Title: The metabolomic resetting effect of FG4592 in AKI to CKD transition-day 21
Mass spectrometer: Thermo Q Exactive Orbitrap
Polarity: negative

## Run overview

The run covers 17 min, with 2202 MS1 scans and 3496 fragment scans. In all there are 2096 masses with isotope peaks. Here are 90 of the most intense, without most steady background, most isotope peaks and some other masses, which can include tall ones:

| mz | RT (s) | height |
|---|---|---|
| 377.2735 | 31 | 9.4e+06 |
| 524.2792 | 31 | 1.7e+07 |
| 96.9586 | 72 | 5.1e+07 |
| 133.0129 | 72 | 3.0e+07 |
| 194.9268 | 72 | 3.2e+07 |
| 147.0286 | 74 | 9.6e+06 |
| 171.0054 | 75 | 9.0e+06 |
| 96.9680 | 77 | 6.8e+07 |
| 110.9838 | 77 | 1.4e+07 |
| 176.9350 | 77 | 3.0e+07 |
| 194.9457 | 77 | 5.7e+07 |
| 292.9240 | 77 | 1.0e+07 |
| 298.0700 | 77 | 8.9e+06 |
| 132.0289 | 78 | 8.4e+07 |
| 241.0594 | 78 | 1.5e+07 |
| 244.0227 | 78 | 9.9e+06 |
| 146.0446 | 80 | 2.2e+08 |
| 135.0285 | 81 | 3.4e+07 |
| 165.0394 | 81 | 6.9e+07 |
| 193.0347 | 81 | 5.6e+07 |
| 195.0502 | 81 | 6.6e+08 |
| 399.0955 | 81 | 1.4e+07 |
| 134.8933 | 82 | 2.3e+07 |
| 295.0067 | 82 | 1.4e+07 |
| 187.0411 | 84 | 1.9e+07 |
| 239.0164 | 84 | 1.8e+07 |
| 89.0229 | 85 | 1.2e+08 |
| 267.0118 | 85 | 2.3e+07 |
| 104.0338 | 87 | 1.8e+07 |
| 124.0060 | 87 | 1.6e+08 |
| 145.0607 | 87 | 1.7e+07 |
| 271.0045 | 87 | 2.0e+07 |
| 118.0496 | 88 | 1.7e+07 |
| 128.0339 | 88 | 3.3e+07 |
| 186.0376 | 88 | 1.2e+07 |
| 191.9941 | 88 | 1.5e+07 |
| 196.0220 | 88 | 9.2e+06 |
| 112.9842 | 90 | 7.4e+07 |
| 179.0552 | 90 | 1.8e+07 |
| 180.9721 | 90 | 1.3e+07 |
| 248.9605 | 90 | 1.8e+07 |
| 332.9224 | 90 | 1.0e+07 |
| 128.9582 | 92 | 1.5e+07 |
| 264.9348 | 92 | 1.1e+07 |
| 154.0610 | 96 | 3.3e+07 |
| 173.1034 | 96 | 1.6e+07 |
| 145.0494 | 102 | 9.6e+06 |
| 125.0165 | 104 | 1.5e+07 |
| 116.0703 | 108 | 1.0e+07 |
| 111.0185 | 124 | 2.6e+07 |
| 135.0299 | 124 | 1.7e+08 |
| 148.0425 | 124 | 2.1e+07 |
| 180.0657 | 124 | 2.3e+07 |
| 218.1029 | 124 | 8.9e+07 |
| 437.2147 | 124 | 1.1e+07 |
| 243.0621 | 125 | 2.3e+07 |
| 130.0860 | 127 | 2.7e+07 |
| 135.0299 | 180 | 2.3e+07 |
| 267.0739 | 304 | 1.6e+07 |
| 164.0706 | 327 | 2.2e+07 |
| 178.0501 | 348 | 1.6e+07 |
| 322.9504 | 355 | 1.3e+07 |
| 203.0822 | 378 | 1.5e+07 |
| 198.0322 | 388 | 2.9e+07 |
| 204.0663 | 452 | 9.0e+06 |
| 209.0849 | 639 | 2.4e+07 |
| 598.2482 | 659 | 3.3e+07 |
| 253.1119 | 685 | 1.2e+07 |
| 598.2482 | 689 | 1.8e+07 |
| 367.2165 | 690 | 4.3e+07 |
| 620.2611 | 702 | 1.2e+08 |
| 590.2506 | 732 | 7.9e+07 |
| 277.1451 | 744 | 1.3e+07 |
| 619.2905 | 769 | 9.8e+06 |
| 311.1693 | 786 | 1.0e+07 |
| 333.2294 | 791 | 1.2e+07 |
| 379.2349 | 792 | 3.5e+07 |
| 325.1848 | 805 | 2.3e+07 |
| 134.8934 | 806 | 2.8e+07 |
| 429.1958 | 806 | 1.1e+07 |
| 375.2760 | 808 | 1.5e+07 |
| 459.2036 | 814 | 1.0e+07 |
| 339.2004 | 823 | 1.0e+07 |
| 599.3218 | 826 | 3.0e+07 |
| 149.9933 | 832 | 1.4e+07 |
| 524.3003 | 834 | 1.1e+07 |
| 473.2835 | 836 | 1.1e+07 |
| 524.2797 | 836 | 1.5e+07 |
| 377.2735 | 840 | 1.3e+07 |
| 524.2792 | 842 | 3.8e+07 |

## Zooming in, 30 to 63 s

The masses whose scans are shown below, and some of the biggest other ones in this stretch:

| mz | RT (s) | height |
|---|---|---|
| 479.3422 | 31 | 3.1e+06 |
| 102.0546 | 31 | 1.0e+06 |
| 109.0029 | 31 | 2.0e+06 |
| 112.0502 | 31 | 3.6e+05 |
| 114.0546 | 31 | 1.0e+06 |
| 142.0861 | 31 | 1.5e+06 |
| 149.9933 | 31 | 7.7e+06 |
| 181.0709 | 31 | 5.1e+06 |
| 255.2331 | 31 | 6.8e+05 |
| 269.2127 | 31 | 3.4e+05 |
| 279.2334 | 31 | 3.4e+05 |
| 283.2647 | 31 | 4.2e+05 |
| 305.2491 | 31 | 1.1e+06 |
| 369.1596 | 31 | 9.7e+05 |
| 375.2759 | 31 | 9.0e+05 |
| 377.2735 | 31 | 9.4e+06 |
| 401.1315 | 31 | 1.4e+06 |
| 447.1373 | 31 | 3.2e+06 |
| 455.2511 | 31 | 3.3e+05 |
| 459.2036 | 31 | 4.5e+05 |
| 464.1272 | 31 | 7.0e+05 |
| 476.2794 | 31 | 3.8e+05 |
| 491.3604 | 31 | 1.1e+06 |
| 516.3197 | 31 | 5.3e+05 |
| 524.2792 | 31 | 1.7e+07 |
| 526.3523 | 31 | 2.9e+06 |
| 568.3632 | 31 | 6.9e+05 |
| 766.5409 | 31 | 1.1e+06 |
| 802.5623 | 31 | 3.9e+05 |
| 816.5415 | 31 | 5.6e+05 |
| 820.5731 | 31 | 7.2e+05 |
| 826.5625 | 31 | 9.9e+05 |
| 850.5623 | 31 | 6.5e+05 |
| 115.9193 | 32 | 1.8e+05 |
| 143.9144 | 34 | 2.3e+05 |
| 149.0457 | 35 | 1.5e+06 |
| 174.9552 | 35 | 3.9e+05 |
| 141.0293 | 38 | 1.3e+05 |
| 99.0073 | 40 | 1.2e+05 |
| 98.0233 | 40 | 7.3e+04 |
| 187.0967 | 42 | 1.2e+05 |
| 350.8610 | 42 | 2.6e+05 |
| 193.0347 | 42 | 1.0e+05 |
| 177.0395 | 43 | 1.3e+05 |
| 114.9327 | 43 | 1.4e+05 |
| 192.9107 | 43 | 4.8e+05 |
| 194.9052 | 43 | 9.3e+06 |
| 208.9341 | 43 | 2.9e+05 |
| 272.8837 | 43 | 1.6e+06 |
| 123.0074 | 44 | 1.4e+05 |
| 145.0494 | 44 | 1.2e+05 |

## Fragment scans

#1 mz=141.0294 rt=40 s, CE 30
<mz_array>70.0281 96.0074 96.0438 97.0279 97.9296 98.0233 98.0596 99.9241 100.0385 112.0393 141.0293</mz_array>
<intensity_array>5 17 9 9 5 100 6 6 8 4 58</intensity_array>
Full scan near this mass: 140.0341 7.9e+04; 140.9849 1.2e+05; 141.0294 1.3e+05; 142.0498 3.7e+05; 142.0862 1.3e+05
Precursor loses HNCO to 98.0233. Fragment formulas: 98.0233 C4H4NO2-, 96.0074 C4H2NO2-, 70.0281 C3H4NO-. Ion formula probably C5H5N2O3-. (p = 0.63) The spectrum may be mixed.

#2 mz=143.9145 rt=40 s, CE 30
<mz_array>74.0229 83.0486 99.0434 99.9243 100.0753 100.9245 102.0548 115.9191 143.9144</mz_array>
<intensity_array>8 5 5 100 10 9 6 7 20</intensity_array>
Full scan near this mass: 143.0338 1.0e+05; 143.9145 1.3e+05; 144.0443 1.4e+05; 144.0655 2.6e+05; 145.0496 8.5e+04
Precursor loses CO2 to 99.9243. No confident formula. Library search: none. The spectrum may be mixed.

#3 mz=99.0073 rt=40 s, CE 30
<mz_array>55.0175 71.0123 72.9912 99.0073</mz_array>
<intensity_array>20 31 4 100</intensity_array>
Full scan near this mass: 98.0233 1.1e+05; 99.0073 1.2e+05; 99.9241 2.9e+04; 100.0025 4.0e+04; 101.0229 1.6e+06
Precursor loses CO to 71.0123, CO2 to 55.0175. Fragments: 72.9912 C2HO3-, 71.0123 C3H3O2-, 55.0175 C3H3O-. Likely formula C4H4O3 ([M-H]-, ion C4H3O3-). (p = 0.81).
Structure candidates for C4H4O3 [M-H]-, most likely first: Succinic anhydride, O=C1CCC(=O)O1, p=0.10 | 4,4-dihydroxycyclobut-2-en-1-one, O=C1C=CC1(O)O, p=0.03 | other, p=0.87

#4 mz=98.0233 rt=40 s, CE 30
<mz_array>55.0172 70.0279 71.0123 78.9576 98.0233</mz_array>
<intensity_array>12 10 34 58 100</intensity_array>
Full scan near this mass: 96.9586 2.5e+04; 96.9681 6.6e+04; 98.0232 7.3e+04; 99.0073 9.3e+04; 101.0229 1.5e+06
Precursor loses HCN to 71.0123, CO to 70.0279, HNCO to 55.0172. Ion formula probably C4H4NO2-. May be an in-source fragment.

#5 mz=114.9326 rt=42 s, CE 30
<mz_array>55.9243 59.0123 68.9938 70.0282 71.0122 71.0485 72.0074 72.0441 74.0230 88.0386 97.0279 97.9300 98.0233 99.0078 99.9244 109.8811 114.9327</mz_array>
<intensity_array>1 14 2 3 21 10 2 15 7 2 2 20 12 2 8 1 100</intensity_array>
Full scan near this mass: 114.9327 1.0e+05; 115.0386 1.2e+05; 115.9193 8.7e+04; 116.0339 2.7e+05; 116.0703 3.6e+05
No confident formula. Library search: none. The spectrum may be mixed.

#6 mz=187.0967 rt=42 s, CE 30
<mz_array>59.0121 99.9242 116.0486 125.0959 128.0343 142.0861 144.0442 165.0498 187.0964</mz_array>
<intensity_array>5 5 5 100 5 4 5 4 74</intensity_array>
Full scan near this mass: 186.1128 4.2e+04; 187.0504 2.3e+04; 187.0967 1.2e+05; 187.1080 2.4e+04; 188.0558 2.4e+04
Assigned product ions: 125.0959 C8H13O-, 59.0121 C2H3O2-. Tentatively Azelaic acid, O=C(O)CCCCCCCC(=O)O (C9H16O4, [M-H]-). (p = 0.53). Likely class: Fatty Acyls.
Structure candidates for C9H16O4 [M-H]-, most likely first: Azelaic acid, O=C(O)CCCCCCCC(=O)O, p=0.53 | 3-ethylheptanedioic acid, CCC(CCCC(=O)O)CC(=O)O, p=0.06 | 3,4-dimethylheptanedioic acid, CC(CCC(=O)O)C(C)CC(=O)O, p=0.05 | other, p=0.36

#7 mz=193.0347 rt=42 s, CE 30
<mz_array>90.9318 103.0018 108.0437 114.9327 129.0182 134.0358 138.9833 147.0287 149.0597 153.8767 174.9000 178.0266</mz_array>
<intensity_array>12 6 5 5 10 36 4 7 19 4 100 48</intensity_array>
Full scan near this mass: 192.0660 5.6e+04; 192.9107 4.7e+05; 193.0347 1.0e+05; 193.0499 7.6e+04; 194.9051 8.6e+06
Fragment formulas: 147.0287 C5H7O5-, 129.0182 C5H5O4-, 103.0018 C3H3O4-. Ion formula probably C6H9O7-. The spectrum may be mixed.

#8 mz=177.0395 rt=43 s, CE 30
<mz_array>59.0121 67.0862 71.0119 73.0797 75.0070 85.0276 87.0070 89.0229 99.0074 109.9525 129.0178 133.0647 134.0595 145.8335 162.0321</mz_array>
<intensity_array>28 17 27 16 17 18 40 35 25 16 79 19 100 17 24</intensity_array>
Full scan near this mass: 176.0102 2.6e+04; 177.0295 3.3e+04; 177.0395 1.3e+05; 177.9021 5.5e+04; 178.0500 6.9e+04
Fragments with one fitting formula: 89.0229 C3H5O3-, 87.0070 C3H3O3-, 75.0070 C2H3O3-, 71.0119 C3H3O2-, 59.0121 C2H3O2-. No confident formula. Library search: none.

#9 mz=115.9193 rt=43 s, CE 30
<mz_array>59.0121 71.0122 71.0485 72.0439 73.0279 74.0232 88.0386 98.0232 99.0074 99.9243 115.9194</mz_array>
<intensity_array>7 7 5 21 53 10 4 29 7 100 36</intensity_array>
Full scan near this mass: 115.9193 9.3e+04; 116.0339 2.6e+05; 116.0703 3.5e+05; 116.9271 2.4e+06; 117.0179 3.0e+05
No confident formula. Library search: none. The spectrum may be mixed.

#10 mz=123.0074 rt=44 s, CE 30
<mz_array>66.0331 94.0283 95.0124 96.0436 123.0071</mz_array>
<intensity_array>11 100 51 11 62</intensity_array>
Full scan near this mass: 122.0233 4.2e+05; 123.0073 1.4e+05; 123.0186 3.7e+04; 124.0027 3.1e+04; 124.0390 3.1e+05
Precursor loses CO to 95.0124. Likely formula C6H4O3 ([M-H]-, ion C6H3O3-).

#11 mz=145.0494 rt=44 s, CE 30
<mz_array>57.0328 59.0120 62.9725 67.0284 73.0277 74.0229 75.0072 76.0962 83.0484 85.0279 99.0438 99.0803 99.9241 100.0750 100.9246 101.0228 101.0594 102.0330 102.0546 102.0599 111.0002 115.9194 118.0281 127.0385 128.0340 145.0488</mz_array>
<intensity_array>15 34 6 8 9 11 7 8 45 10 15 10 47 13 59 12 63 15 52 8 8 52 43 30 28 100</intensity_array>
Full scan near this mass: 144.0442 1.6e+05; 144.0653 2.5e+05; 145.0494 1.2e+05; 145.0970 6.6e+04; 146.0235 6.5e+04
Precursor loses H2O to 127.0385, CO2 to 101.0594. Composition C6H9O4-; not identified further. A better scan would help confirm this. The spectrum may be mixed.

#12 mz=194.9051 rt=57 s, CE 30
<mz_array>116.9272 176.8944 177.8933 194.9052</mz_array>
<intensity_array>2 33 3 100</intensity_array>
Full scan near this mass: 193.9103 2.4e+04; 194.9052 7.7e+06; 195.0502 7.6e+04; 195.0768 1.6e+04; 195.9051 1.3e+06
Reads as inorganic or metal-containing ion. (p = 0.80)

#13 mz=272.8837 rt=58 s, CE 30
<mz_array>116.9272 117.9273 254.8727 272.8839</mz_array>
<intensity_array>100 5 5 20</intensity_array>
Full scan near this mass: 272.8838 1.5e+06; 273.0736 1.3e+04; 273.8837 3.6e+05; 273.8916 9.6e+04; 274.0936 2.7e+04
Reads as inorganic or metal-containing ion. (p = 0.80)

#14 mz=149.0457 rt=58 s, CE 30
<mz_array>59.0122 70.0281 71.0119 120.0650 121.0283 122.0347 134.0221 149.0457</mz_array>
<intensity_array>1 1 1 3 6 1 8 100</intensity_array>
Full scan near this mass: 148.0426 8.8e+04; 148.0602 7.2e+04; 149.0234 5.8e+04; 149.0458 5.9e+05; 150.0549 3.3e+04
Ion formula probably C6H5N4O-. (p = 0.75)

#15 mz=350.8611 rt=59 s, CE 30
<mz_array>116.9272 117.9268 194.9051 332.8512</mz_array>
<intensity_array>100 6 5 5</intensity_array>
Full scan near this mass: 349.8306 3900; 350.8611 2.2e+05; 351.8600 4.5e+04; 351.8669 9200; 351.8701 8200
Reads as inorganic or metal-containing ion. (p = 0.80)

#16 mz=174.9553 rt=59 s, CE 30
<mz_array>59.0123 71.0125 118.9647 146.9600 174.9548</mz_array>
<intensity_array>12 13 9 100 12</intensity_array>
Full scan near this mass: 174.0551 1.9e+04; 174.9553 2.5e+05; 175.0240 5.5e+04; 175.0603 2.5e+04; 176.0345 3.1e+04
Reads as inorganic or metal-containing ion. (p = 0.80)

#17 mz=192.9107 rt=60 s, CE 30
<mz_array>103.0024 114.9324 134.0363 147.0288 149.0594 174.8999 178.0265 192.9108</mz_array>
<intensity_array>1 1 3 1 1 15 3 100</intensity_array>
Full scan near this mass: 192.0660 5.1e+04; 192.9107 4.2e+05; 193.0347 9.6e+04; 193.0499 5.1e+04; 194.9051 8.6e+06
Precursor loses H2O to 174.8999. No confident formula. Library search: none.

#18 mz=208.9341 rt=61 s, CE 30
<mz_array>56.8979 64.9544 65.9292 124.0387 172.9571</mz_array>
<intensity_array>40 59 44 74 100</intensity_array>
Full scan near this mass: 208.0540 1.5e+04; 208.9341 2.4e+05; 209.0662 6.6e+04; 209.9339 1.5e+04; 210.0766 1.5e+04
Reads as inorganic or metal-containing ion. (p = 0.65)

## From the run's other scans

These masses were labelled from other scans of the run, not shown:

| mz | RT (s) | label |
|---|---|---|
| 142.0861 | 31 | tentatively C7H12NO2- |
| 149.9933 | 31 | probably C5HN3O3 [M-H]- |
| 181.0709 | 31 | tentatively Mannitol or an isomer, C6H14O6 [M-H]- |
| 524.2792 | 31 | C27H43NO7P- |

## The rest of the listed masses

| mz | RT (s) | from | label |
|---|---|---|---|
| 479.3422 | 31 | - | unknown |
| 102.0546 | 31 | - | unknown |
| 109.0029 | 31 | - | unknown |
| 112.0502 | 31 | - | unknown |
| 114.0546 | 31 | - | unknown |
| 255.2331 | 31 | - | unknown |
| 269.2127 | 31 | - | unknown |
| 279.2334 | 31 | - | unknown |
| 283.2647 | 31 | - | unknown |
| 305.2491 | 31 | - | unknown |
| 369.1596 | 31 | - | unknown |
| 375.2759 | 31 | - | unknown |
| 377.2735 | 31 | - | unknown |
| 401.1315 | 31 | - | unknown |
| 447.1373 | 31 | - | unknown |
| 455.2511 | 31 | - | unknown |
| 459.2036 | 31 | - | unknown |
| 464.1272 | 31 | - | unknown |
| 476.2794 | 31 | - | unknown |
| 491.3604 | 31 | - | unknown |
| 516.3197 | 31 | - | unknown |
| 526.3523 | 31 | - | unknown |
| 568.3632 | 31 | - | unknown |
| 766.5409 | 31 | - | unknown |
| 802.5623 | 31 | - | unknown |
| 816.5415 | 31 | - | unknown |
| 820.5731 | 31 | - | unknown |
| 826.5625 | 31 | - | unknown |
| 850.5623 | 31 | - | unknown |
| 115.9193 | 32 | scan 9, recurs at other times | unknown (perhaps background, or a peak's tail) |
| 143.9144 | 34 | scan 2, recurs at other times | unknown (perhaps background, or a peak's tail) |
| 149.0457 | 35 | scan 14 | tentatively C6H5N4O- |
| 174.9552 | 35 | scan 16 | probably an inorganic or metal-containing ion |
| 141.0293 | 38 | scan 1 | tentatively C5H5N2O3- (the spectrum may be mixed) |
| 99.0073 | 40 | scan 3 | probably C4H4O3 [M-H]- |
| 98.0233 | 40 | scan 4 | tentatively C4H4NO2- |
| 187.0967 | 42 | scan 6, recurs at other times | tentatively Azelaic acid, C9H16O4 [M-H]- (perhaps background, or a peak's tail) |
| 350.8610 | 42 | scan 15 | probably an inorganic or metal-containing ion |
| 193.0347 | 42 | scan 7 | tentatively C6H9O7- (the spectrum may be mixed) |
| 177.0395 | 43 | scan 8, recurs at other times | unknown (perhaps background, or a peak's tail) |
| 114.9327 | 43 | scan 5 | unknown |
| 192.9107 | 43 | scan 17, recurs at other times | unknown (perhaps background, or a peak's tail) |
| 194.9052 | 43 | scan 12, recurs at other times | probably an inorganic or metal-containing ion (perhaps background, or a peak's tail) |
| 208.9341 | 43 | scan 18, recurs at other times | probably an inorganic or metal-containing ion (perhaps background, or a peak's tail) |
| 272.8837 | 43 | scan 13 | probably an inorganic or metal-containing ion |
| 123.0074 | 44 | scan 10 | probably C6H4O3 [M-H]- |
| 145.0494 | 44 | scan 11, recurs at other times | probably C6H9O4- (the spectrum may be mixed) (perhaps background, or a peak's tail) |